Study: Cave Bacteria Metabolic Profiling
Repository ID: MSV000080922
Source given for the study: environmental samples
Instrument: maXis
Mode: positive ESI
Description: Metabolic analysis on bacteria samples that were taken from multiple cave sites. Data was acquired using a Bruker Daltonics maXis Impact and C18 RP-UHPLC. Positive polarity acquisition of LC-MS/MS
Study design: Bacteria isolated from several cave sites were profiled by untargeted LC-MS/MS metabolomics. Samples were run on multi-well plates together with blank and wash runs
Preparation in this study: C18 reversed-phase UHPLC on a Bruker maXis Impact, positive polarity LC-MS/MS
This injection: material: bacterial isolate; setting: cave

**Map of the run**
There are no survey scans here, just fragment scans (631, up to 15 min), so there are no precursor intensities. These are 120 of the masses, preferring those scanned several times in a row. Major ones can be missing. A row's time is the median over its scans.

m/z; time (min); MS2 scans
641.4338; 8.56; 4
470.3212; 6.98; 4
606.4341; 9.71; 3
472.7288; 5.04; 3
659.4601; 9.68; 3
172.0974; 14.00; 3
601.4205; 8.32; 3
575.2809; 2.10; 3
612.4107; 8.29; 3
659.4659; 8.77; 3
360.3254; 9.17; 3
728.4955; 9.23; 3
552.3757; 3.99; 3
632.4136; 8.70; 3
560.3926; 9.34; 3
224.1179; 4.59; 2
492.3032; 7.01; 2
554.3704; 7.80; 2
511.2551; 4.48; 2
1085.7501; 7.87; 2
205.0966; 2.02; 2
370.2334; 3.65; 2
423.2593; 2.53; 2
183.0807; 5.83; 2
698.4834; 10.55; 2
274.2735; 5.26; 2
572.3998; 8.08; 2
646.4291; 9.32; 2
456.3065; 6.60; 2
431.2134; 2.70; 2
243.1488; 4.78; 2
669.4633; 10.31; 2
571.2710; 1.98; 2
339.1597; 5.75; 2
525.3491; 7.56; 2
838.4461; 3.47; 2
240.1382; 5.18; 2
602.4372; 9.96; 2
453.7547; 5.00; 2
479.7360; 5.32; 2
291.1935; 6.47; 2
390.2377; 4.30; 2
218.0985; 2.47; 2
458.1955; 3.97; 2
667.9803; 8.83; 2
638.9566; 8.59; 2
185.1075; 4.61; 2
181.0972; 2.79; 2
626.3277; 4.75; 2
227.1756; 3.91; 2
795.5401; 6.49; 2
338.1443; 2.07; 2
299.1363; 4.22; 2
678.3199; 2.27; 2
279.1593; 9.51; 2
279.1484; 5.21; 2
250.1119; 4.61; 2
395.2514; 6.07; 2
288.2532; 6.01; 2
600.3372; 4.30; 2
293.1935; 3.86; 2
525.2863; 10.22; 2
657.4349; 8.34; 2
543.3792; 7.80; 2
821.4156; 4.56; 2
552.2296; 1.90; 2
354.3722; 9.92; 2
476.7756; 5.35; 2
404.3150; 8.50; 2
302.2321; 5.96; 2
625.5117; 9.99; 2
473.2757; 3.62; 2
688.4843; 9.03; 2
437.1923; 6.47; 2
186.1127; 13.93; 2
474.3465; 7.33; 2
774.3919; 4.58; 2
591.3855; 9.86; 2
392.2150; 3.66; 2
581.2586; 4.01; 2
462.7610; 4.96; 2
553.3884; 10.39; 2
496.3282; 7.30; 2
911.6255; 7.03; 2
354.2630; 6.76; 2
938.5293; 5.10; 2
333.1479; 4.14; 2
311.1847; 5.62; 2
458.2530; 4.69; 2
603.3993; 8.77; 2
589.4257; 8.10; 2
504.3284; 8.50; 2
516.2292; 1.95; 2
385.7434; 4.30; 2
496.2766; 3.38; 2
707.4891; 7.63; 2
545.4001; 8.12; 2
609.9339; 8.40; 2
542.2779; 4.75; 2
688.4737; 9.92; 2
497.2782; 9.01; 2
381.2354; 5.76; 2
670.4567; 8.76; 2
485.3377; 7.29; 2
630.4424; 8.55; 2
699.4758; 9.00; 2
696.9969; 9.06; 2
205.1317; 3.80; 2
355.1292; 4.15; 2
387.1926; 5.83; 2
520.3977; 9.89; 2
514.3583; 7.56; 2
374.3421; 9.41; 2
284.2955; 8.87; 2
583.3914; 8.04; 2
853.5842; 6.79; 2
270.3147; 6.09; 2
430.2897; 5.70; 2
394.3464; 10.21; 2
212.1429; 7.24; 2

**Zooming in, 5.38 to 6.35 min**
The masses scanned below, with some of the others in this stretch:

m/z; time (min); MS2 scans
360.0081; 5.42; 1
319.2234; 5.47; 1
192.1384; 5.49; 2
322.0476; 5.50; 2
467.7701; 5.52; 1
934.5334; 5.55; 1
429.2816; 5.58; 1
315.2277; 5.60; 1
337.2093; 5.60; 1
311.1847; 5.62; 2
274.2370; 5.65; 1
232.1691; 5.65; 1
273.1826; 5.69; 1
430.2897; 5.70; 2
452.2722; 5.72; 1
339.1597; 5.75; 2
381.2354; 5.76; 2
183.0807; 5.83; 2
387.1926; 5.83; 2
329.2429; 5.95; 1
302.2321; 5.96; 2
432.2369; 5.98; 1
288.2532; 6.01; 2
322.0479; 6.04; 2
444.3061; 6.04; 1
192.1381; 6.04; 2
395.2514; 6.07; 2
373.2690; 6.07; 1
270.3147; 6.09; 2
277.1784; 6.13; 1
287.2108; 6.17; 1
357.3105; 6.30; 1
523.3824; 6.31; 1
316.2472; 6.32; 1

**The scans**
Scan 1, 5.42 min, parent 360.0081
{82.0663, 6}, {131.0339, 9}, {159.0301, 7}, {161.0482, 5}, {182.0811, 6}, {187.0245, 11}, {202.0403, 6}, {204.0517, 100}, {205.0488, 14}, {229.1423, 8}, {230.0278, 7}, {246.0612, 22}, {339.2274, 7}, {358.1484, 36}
[M+H]+ of C14H10BrN5O2, probably N#CC1=C(N)Nc2[nH]c(=O)[nH]c(=O)c2C1c1ccc(Br)cc1.
Assigned peaks:
204.0517 C8H6N5O2+ (*C1C(C#N)=C(N)Nc2[nH]c(=O)[nH]c(=O)c21)
Candidates for C14H10BrN5O2 [M+H]+, with the chance of each:
N#CC1=C(N)Nc2[nH]c(=O)[nH]c(=O)c2C1c1ccc(Br)cc1 (0.71)
not listed (0.29)

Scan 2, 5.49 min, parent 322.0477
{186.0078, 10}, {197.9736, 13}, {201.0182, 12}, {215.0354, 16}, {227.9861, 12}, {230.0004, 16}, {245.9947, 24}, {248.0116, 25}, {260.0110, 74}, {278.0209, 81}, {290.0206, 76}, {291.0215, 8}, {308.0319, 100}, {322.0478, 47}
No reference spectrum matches. Formula candidates: C14H13NO6P+ 0.22; C13H12N3O5S+ 0.14. Neutral losses: CH4O to 290.0206.

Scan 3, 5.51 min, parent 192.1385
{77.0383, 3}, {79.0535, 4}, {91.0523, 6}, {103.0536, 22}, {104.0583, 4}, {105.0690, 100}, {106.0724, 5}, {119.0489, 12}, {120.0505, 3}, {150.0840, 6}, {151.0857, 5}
Composition C12H18NO+; not identified further. A better scan would help confirm this.
Assigned peaks:
103.0536 C8H7+ loss of C4H11NO
105.0690 C8H9+ loss of C4H9NO
119.0489 C8H7O+ loss of C4H11N

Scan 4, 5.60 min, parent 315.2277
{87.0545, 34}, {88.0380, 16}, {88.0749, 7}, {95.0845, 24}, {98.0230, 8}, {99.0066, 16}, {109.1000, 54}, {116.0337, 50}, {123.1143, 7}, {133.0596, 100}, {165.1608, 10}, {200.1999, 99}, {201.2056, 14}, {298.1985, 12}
Level 2: Asn-C12:0 | C16H30N2O4 | [M+H]+ | CCCCCCCCCCCC(=O)NC(CC(N)=O)C(=O)O Chain, branch and double-bond positions are not determined.
Assigned peaks:
87.0545 C3H7N2O+
88.0380 C3H6NO2+
88.0749 C4H10NO+
95.0845 C7H11+
98.0230 C4H4NO2+
99.0066 C4H3O3+
109.1000 C8H13+
116.0337 C4H6NO3+ loss of C12H25NO
133.0596 C4H9N2O3+ loss of C12H22O
200.1999 C12H26NO+ loss of C4H5NO3

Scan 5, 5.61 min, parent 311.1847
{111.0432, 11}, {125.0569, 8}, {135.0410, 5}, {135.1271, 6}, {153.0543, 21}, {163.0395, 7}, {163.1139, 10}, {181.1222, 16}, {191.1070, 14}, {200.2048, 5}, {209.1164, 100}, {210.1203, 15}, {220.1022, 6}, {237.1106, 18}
C17H27O5+; most likely C17H26O5 as [M+H]+. No structure assigned.
Assigned peaks:
111.0432 C6H7O2+
153.0543 C8H9O3+ loss of C9H18O2
163.0395 C9H7O3+
181.1222 C11H17O2+ loss of C6H10O3
191.1070 C12H15O2+ loss of C5H12O3
209.1164 C12H17O3+ loss of C5H10O2
237.1106 C13H17O4+ loss of C4H10O

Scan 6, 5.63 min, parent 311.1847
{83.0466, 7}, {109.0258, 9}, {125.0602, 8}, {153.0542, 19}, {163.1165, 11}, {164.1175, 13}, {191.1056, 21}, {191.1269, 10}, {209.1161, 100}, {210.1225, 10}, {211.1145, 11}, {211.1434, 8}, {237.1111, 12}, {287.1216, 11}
Ion formula probably C17H27O5+.
Assigned peaks:
125.0602 C7H9O2+ loss of C10H18O3
153.0542 C8H9O3+ loss of C9H18O2
191.1056 C12H15O2+ loss of C5H12O3
191.1269 C9H19O4+ loss of C8H8O
209.1161 C12H17O3+ loss of C5H10O2
237.1111 C13H17O4+ loss of C4H10O
Candidates for C17H26O5 [M+H]+, with the chance of each:
COCCCOc1cc(CC(C(=O)O)C(C)C)ccc1OC (0.37)
not listed (0.63)

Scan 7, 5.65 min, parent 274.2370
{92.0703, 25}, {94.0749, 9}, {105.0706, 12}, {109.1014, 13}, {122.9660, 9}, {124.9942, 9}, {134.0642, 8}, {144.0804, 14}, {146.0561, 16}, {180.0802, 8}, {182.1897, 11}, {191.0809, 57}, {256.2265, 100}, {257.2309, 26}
Ion formula probably C15H32NO3+.
Assigned peaks:
92.0703 C3H10NO2+ loss of C12H22O
105.0706 C8H9+
109.1014 C8H13+
182.1897 C12H24N+ loss of C3H8O3
256.2265 C15H30NO2+ loss of H2O

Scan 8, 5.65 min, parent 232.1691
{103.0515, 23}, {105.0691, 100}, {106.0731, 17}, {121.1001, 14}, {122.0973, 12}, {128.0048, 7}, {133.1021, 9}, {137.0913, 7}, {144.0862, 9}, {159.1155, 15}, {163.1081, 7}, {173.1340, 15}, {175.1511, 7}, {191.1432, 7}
Ion formula probably C15H22NO+.
Assigned peaks:
105.0691 C8H9+ loss of C7H13NO
121.1001 C9H13+ loss of C6H9NO
122.0973 C8H12N+ loss of C7H10O
133.1021 C10H13+ loss of C5H9NO
159.1155 C12H15+ loss of C3H7NO
173.1340 C13H17+ loss of C2H5NO
191.1432 C13H19O+ loss of C2H3N

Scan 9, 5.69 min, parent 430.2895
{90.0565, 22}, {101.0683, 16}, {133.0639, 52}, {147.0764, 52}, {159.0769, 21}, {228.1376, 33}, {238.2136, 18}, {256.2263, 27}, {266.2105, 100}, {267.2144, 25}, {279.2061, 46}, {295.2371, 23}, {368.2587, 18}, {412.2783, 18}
C21H40N3O6+; most likely C21H39N3O6 as [M+H]+. No structure assigned. Likely class: Carboxylic acids and derivatives. A better scan would help confirm this.
Assigned peaks:
90.0565 C3H8NO2+
133.0639 C9H9O+
147.0764 C5H11N2O3+
159.0769 C6H11N2O3+
228.1376 C15H18NO+
256.2263 C15H30NO2+ loss of C6H10N2O4
279.2061 C16H27N2O2+ loss of C5H13NO4
295.2371 C17H31N2O2+ loss of C4H9NO4
368.2587 C19H34N3O4+ loss of C2H6O2
412.2783 C21H38N3O5+ loss of H2O
Candidates for C21H39N3O6 [M+H]+, with the chance of each:
CCCCCCCCCCCC(=O)NC(C(=O)NCC(=O)NC(C)C(=O)O)C(C)O (in silico) (0.13)
not listed (0.87)

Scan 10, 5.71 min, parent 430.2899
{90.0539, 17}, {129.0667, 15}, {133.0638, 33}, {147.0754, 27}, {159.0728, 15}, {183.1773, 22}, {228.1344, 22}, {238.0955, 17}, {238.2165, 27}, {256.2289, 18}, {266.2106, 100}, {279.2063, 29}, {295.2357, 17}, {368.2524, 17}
C21H40N3O6+; most likely C21H39N3O6 as [M+H]+. No structure assigned. Likely class: Carboxylic acids and derivatives. A better scan would help confirm this.
Assigned peaks:
90.0539 C3H8NO2+
129.0667 C5H9N2O2+
133.0638 C9H9O+
147.0754 C5H11N2O3+
228.1344 C10H18N3O3+
238.2165 C15H28NO+ loss of C6H12N2O5
256.2289 C15H30NO2+ loss of C6H10N2O4
279.2063 C16H27N2O2+ loss of C5H13NO4
295.2357 C17H31N2O2+ loss of C4H9NO4
368.2524 C19H34N3O4+ loss of C2H6O2
Candidates for C21H39N3O6 [M+H]+, with the chance of each:
CCCCCCCCCCCC(=O)NC(C(=O)NCC(=O)NC(C)C(=O)O)C(C)O (in silico) (0.13)
not listed (0.87)

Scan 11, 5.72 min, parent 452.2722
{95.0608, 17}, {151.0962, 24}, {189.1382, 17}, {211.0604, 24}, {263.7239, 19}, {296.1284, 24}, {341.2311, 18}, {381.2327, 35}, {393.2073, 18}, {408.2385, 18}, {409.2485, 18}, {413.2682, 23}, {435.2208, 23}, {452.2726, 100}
Comes out with scan 9, and together they fit one molecule, C21H39N3O6, as [M+H]+ there and [M+Na]+ here. The ion is then C21H39N3NaO6+.
Assigned peaks:
95.0608 C5H7N2+
151.0962 C6H15O4+
381.2327 C18H34N2NaO5+ loss of C3H5NO
408.2385 C20H35NNaO6+ loss of CH4N2
413.2682 C21H37N2O6+ loss of H2NNa
452.2726 C21H39N3NaO6+ precursor

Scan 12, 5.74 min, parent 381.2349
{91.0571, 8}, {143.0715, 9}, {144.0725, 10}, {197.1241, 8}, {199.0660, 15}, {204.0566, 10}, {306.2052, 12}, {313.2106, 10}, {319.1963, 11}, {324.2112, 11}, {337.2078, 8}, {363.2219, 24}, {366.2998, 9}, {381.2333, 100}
C18H34N2NaO5+; most likely C18H34N2O5 as [M+Na]+. No structure assigned. This ion alone may not settle the call.
Assigned peaks:
143.0715 C7H11O3+
197.1241 C8H18N2NaO2+ loss of C10H16O3
306.2052 C16H29NNaO3+ loss of C2H5NO2
319.1963 C16H28N2NaO3+ loss of C2H6O2
324.2112 C16H31NNaO4+ loss of C2H3NO
337.2078 C16H30N2NaO4+ loss of C2H4O
363.2219 C18H32N2NaO4+ loss of H2O
381.2333 C18H34N2NaO5+ precursor

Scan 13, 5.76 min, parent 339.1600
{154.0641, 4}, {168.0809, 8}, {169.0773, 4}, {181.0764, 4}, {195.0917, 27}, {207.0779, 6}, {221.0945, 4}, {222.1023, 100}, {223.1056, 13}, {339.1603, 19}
C22H19N4+; most likely C22H18N4 as [M+H]+. No structure assigned. Likely class: Indoles and derivatives.
Assigned peaks:
168.0809 C12H10N+ loss of C10H9N3
169.0773 C11H9N2+ loss of C11H10N2
195.0917 C13H11N2+ loss of C9H8N2
222.1023 C14H12N3+ loss of C8H7N
339.1603 C22H19N4+ precursor
Candidates for C22H18N4 [M+H]+, with the chance of each:
2,5-bis(3-indolylmethyl)pyrazine, c1ccc2c(Cc3cnc(Cc4c[nH]c5ccccc45)cn3)c[nH]c2c1 (0.45)
not listed (0.55)

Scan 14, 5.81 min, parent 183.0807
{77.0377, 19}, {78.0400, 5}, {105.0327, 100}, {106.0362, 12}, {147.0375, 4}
[M+H]+ of C13H10O, probably Benzophenone, O=C(c1ccccc1)c1ccccc1. Likely class: Benzene and substituted derivatives.
Assigned peaks:
77.0377 C6H5+ phenyl
105.0327 C7H5O+ benzoyl
Candidates for C13H10O [M+H]+, with the chance of each:
Benzophenone, O=C(c1ccccc1)c1ccccc1 (0.85)
not listed (0.15)

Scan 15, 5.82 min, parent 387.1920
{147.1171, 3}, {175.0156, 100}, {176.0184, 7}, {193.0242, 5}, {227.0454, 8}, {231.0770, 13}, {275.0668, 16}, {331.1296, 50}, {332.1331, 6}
Ion formula probably C19H32O6P+.
Assigned peaks:
175.0156 C6H8O4P+
193.0242 C6H10O5P+ loss of C13H22O
227.0454 C10H12O4P+ loss of C9H20O2
231.0770 C10H16O4P+ loss of C9H16O2
275.0668 C11H16O6P+ loss of C8H16
331.1296 C15H24O6P+ loss of C4H8
Candidates for C19H31O6P [M+H]+, with the chance of each:
CC(C)(C)c1ccc(OP2(=O)OCC(CO)(CO)CO2)c(C(C)(C)C)c1 (in silico) (0.18)
not listed (0.82)

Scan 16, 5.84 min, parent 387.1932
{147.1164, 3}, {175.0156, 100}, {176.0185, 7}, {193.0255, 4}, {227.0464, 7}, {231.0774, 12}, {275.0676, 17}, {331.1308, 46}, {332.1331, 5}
Ion formula probably C19H32O6P+.
Assigned peaks:
175.0156 C6H8O4P+
193.0255 C6H10O5P+ loss of C13H22O
227.0464 C10H12O4P+ loss of C9H20O2
231.0774 C10H16O4P+ loss of C9H16O2
275.0676 C11H16O6P+ loss of C8H16
331.1308 C15H24O6P+ loss of C4H8
Candidates for C19H31O6P [M+H]+, with the chance of each:
CC(C)(C)c1ccc(OP2(=O)OCC(CO)(CO)CO2)c(C(C)(C)C)c1 (in silico) (0.18)
not listed (0.82)

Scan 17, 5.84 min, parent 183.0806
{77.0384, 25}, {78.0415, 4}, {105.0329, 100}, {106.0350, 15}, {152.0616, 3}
Tentatively Benzophenone, O=C(c1ccccc1)c1ccccc1 (C13H10O, [M+H]+). A better scan would help confirm this.
Assigned peaks:
77.0384 C6H5+ loss of C7H6O
105.0329 C7H5O+ loss of C6H6
Candidates for C13H10O [M+H]+, with the chance of each:
Benzophenone, O=C(c1ccccc1)c1ccccc1 (0.57)
Carlina oxide, C(#Cc1ccco1)Cc1ccccc1 (0.03)
not listed (0.40)

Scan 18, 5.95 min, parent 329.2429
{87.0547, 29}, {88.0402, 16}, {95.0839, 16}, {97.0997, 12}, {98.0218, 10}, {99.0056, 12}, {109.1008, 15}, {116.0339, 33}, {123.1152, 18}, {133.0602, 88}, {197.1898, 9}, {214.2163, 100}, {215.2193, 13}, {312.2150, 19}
C17H33N2O4+; most likely C17H32N2O4 as [M+H]+. No structure assigned. Likely class: Carboxylic acids and derivatives.
Assigned peaks:
87.0547 C3H7N2O+
88.0402 C3H6NO2+
95.0839 C7H11+
97.0997 C7H13+
109.1008 C8H13+
116.0339 C4H6NO3+
123.1152 C9H15+
133.0602 C4H9N2O3+ loss of C13H24O
197.1898 C13H25O+ loss of C4H8N2O3
214.2163 C13H28NO+ loss of C4H5NO3
312.2150 C17H30NO4+ loss of NH3

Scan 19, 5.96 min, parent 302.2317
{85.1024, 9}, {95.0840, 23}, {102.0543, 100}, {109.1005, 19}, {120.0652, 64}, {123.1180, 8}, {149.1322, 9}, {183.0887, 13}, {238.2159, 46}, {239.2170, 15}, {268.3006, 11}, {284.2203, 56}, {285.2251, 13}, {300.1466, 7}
[M+H]+ of C16H31NO4; a weak lead is Thr-C12:0, CCCCCCCCCCCC(=O)NC(C(=O)O)C(C)O or something close to it. Likely class: Carboxylic acids and derivatives.
Assigned peaks:
85.1024 C6H13+
95.0840 C7H11+
102.0543 C4H8NO2+
109.1005 C8H13+ loss of C8H19NO4
120.0652 C4H10NO3+ loss of C12H22O
123.1180 C9H15+ loss of C7H17NO4
149.1322 C11H17+
238.2159 C15H28NO+ loss of CH2O2 + H2O
284.2203 C16H30NO3+ loss of H2O

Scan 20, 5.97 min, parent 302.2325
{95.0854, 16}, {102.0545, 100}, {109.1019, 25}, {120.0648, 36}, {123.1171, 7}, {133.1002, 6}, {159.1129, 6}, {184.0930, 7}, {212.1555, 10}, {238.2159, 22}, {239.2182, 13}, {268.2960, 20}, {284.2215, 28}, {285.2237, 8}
[M+H]+ of C16H31NO4; a weak lead is Thr-C12:0, CCCCCCCCCCCC(=O)NC(C(=O)O)C(C)O or something close to it.
Assigned peaks:
95.0854 C7H11+
102.0545 C4H8NO2+
109.1019 C8H13+ loss of C8H19NO4
120.0648 C4H10NO3+ loss of C12H22O
123.1171 C9H15+ loss of C7H17NO4
133.1002 C10H13+
238.2159 C15H28NO+ loss of CH2O2 + H2O
284.2215 C16H30NO3+ loss of H2O
Candidates for C16H31NO4 [M+H]+, with the chance of each:
Thr-C12:0, CCCCCCCCCCCC(=O)NC(C(=O)O)C(C)O (0.15)
not listed (0.85)

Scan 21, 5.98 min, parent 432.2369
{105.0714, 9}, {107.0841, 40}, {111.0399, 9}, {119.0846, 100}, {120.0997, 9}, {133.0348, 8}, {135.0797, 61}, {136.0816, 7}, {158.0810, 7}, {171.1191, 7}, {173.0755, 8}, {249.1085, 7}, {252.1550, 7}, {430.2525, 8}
Ion formula probably C24H34NO6+. A better scan would help confirm this.
Assigned peaks:
105.0714 C8H9+
107.0841 C8H11+
119.0846 C9H11+
135.0797 C9H11O+
158.0810 C7H12NO3+

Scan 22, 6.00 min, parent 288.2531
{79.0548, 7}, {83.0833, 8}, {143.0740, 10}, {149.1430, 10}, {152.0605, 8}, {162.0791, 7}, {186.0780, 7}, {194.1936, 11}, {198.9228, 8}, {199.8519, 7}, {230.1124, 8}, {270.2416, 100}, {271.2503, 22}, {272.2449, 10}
Ion formula probably C16H34NO3+.
Assigned peaks:
79.0548 C6H7+
270.2416 C16H32NO2+ loss of H2O

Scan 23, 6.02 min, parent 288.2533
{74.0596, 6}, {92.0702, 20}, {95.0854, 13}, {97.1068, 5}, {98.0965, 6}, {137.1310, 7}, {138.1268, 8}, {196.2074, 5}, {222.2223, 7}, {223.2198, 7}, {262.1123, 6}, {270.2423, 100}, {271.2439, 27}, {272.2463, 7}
Composition C16H34NO3+; not identified further.
Assigned peaks:
74.0596 C3H8NO+
92.0702 C3H10NO2+ loss of C13H24O
95.0854 C7H11+
98.0965 C6H12N+ loss of C10H22O3
137.1310 C10H17+
138.1268 C9H16N+
196.2074 C13H26N+ loss of C3H8O3
222.2223 C15H28N+
270.2423 C16H32NO2+ loss of H2O

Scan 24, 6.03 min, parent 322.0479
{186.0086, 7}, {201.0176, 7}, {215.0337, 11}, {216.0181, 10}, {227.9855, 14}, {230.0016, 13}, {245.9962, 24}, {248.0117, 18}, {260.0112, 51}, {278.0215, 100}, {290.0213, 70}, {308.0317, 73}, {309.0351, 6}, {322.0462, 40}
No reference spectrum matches. Formula candidates: C13H12N3O5S+ 0.47. Neutral losses: CH4O to 290.0213.

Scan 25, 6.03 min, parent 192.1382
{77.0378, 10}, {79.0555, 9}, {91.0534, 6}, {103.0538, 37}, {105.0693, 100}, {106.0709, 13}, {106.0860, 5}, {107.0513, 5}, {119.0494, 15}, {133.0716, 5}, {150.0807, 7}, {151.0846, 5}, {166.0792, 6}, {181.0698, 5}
Composition C12H18NO+; not identified further. Likely class: Benzene and substituted derivatives.
Assigned peaks:
77.0378 C6H5+ loss of C6H13NO
79.0555 C6H7+ loss of C6H11NO
91.0534 C7H7+ loss of C5H11NO
103.0538 C8H7+ loss of C4H11NO
105.0693 C8H9+ loss of C4H9NO
119.0494 C8H7O+ loss of C4H11N

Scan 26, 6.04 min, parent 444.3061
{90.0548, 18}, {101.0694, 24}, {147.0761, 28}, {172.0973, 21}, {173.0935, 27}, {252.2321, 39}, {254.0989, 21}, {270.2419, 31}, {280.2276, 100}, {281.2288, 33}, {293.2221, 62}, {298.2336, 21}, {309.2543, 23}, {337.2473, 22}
C22H42N3O6+; most likely C22H41N3O6 as [M+H]+. No structure assigned. A better scan would help confirm this.
Assigned peaks:
90.0548 C3H8NO2+
101.0694 C4H9N2O+
147.0761 C5H11N2O3+
172.0973 C8H14NO3+
173.0935 C7H13N2O3+
252.2321 C16H30NO+ loss of C6H12N2O5
270.2419 C16H32NO2+ loss of C6H10N2O4
280.2276 C17H30NO2+ loss of C5H12N2O4
293.2221 C17H29N2O2+ loss of C5H13NO4
309.2543 C18H33N2O2+ loss of C4H9NO4
337.2473 C19H33N2O3+ loss of C3H9NO3

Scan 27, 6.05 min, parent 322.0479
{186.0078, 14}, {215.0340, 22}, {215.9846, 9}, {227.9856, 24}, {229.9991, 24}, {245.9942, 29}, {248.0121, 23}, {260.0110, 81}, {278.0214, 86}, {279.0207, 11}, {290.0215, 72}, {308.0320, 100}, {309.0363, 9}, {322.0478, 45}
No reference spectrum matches. Formula candidates: C13H12N3O5S+ 0.45. Neutral losses: CH4O to 290.0215.

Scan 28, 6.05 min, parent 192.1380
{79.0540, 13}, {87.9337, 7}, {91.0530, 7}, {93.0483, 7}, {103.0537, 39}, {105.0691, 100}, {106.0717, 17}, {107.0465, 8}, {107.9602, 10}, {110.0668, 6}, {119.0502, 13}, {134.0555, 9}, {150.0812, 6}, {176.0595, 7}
Composition C12H18NO+; not identified further.
Assigned peaks:
79.0540 C6H7+ loss of C6H11NO
91.0530 C7H7+ loss of C5H11NO
103.0537 C8H7+ loss of C4H11NO
105.0691 C8H9+ loss of C4H9NO
119.0502 C8H7O+ loss of C4H11N

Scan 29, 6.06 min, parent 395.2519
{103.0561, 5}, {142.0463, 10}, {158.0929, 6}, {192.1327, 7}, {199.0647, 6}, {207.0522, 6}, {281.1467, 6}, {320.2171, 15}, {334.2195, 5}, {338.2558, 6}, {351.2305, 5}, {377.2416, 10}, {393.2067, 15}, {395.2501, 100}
Ion formula probably C19H36N2NaO5+. This ion alone may not settle the call.
Assigned peaks:
103.0561 C8H7+
142.0463 C4H9NNaO3+
158.0929 C9H13NNa+
281.1467 C12H22N2NaO4+ loss of C7H14O
320.2171 C17H31NNaO3+ loss of C2H5NO2
377.2416 C19H34N2NaO4+ loss of H2O
395.2501 C19H36N2NaO5+ precursor

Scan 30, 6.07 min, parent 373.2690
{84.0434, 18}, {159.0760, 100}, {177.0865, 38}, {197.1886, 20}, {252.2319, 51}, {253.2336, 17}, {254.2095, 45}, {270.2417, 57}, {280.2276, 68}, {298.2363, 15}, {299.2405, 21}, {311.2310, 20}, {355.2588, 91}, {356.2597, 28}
Ion formula probably C19H37N2O5+.
Assigned peaks:
84.0434 C4H6NO+
159.0760 C6H11N2O3+
177.0865 C6H13N2O4+ loss of C13H24O
197.1886 C13H25O+ loss of C6H12N2O4
252.2319 C16H30NO+ loss of C3H7NO4
254.2095 C15H28NO2+ loss of C4H9NO3
270.2417 C16H32NO2+ loss of C3H5NO3
280.2276 C17H30NO2+ loss of C2H7NO3
298.2363 C17H32NO3+ loss of C2H5NO2
311.2310 C17H31N2O3+ loss of C2H6O2
355.2588 C19H35N2O4+ loss of H2O

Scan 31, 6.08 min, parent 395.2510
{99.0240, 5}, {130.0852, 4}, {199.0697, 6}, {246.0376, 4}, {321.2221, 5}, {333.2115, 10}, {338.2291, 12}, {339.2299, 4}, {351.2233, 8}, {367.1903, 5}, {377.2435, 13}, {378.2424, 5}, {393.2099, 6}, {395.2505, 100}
Ion formula probably C19H36N2NaO5+. This ion alone may not settle the call.
Assigned peaks:
130.0852 C6H12NO2+
333.2115 C17H30N2NaO3+ loss of C2H6O2
351.2233 C17H32N2NaO4+ loss of C2H4O
377.2435 C19H34N2NaO4+ loss of H2O
395.2505 C19H36N2NaO5+ precursor

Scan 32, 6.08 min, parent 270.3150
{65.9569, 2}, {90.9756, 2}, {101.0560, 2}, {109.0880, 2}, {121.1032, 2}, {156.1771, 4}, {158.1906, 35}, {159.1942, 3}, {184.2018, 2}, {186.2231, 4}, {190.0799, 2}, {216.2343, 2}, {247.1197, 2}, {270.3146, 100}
Ion formula probably C18H40N+. Likely class: Organonitrogen compounds.
Assigned peaks:
158.1906 C10H24N+ loss of C8H16
186.2231 C12H28N+ loss of C6H12
270.3146 C18H40N+ precursor

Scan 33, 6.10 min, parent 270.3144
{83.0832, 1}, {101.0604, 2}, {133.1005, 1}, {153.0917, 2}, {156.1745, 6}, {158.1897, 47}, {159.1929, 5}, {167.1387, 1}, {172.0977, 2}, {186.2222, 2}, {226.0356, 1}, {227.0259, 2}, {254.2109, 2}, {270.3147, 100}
Composition C18H40N+; not identified further. A better scan would help confirm this.
Assigned peaks:
156.1745 C10H22N+ loss of C8H18
158.1897 C10H24N+ loss of C8H16
186.2222 C12H28N+ loss of C6H12
270.3147 C18H40N+ precursor

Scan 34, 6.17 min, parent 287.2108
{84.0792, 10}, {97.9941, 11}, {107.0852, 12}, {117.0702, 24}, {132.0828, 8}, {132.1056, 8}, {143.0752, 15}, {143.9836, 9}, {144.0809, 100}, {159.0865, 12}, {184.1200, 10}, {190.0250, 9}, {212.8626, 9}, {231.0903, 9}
C18H27N2O+; most likely C18H26N2O as [M+H]+. No structure assigned. A better scan would help confirm this.
Assigned peaks:
84.0792 C5H10N+
107.0852 C8H11+ loss of C10H16N2O
117.0702 C9H9+ loss of C9H18N2O
132.0828 C9H10N+ loss of C9H17NO
144.0809 C10H10N+ loss of C8H17NO
Candidates for C18H26N2O [M+H]+, with the chance of each:
tryptamine-C8:0, CCCCCCCC(=O)NCCc1c[nH]c2ccccc12 (0.10)
not listed (0.90)

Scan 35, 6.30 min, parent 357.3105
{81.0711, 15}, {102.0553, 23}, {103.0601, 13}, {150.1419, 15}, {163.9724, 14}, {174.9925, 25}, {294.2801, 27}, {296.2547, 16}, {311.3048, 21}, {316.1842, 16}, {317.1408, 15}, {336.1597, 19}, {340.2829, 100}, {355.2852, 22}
Ion formula probably C20H41N2O3+.

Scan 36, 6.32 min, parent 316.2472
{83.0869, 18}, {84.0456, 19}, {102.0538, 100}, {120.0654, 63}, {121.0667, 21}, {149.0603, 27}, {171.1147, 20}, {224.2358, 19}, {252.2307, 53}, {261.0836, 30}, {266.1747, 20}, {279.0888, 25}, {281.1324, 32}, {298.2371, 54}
Composition C17H34NO4+; not identified further.

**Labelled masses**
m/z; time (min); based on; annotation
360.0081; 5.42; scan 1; likely N#CC1=C(N)Nc2[nH]c(=O)[nH]c(=O)c2C1c1ccc(Br)cc1, C14H10BrN5O2 [M+H]+
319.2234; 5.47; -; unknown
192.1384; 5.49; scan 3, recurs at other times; probably C12H18NO+ (perhaps background, or a peak's tail)
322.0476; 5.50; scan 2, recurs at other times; unknown (perhaps background, or a peak's tail)
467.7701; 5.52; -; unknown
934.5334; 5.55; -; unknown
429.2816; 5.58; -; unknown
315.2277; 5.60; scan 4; putatively Asn-C12:0 or an isomer, C16H30N2O4 [M+H]+
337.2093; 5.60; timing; probably [M+Na]+ of the molecule that gives 315.2277 (putatively Asn-C12:0 or an isomer)
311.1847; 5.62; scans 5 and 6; probably C17H26O5 [M+H]+
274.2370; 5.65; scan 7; tentatively C15H32NO3+
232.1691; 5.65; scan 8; tentatively C15H22NO+
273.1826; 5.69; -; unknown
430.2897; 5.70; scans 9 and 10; probably C21H39N3O6 [M+H]+
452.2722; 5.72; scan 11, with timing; probably [M+Na]+ of the molecule that gives 430.2897 (C21H39N3O6)
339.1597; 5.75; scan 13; probably C22H18N4 [M+H]+
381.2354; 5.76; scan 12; probably C18H34N2O5 [M+Na]+
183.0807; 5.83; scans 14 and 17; likely Benzophenone, C13H10O [M+H]+, usually a lab contaminant
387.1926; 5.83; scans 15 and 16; tentatively C19H32O6P+
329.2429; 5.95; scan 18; probably C17H32N2O4 [M+H]+
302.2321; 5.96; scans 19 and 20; tentatively Thr-C12:0 or an isomer, C16H31NO4 [M+H]+
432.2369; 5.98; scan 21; tentatively C24H34NO6+
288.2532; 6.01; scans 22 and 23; tentatively C16H34NO3+
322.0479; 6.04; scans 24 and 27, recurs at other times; unknown (perhaps background, or a peak's tail)
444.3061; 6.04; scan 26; probably C22H41N3O6 [M+H]+
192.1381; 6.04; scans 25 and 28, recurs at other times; C12H18NO+ (perhaps background, or a peak's tail)
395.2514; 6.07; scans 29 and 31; tentatively C19H36N2NaO5+
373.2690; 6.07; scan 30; tentatively C19H37N2O5+
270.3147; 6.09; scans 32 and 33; tentatively C18H40N+
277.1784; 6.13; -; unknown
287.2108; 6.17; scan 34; probably C18H26N2O [M+H]+
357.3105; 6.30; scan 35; tentatively C20H41N2O3+
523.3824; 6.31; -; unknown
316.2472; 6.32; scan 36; probably C17H34NO4+

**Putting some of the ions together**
- At 5.60 min, 2 masses probably come from one molecule, putatively Asn-C12:0 or an isomer (C16H30N2O4): 315.2277 [M+H]+ and 337.2093 [M+Na]+.
- At 5.70 min, 2 masses probably come from one molecule, C21H39N3O6: 430.2897 [M+H]+ and 452.2722 [M+Na]+.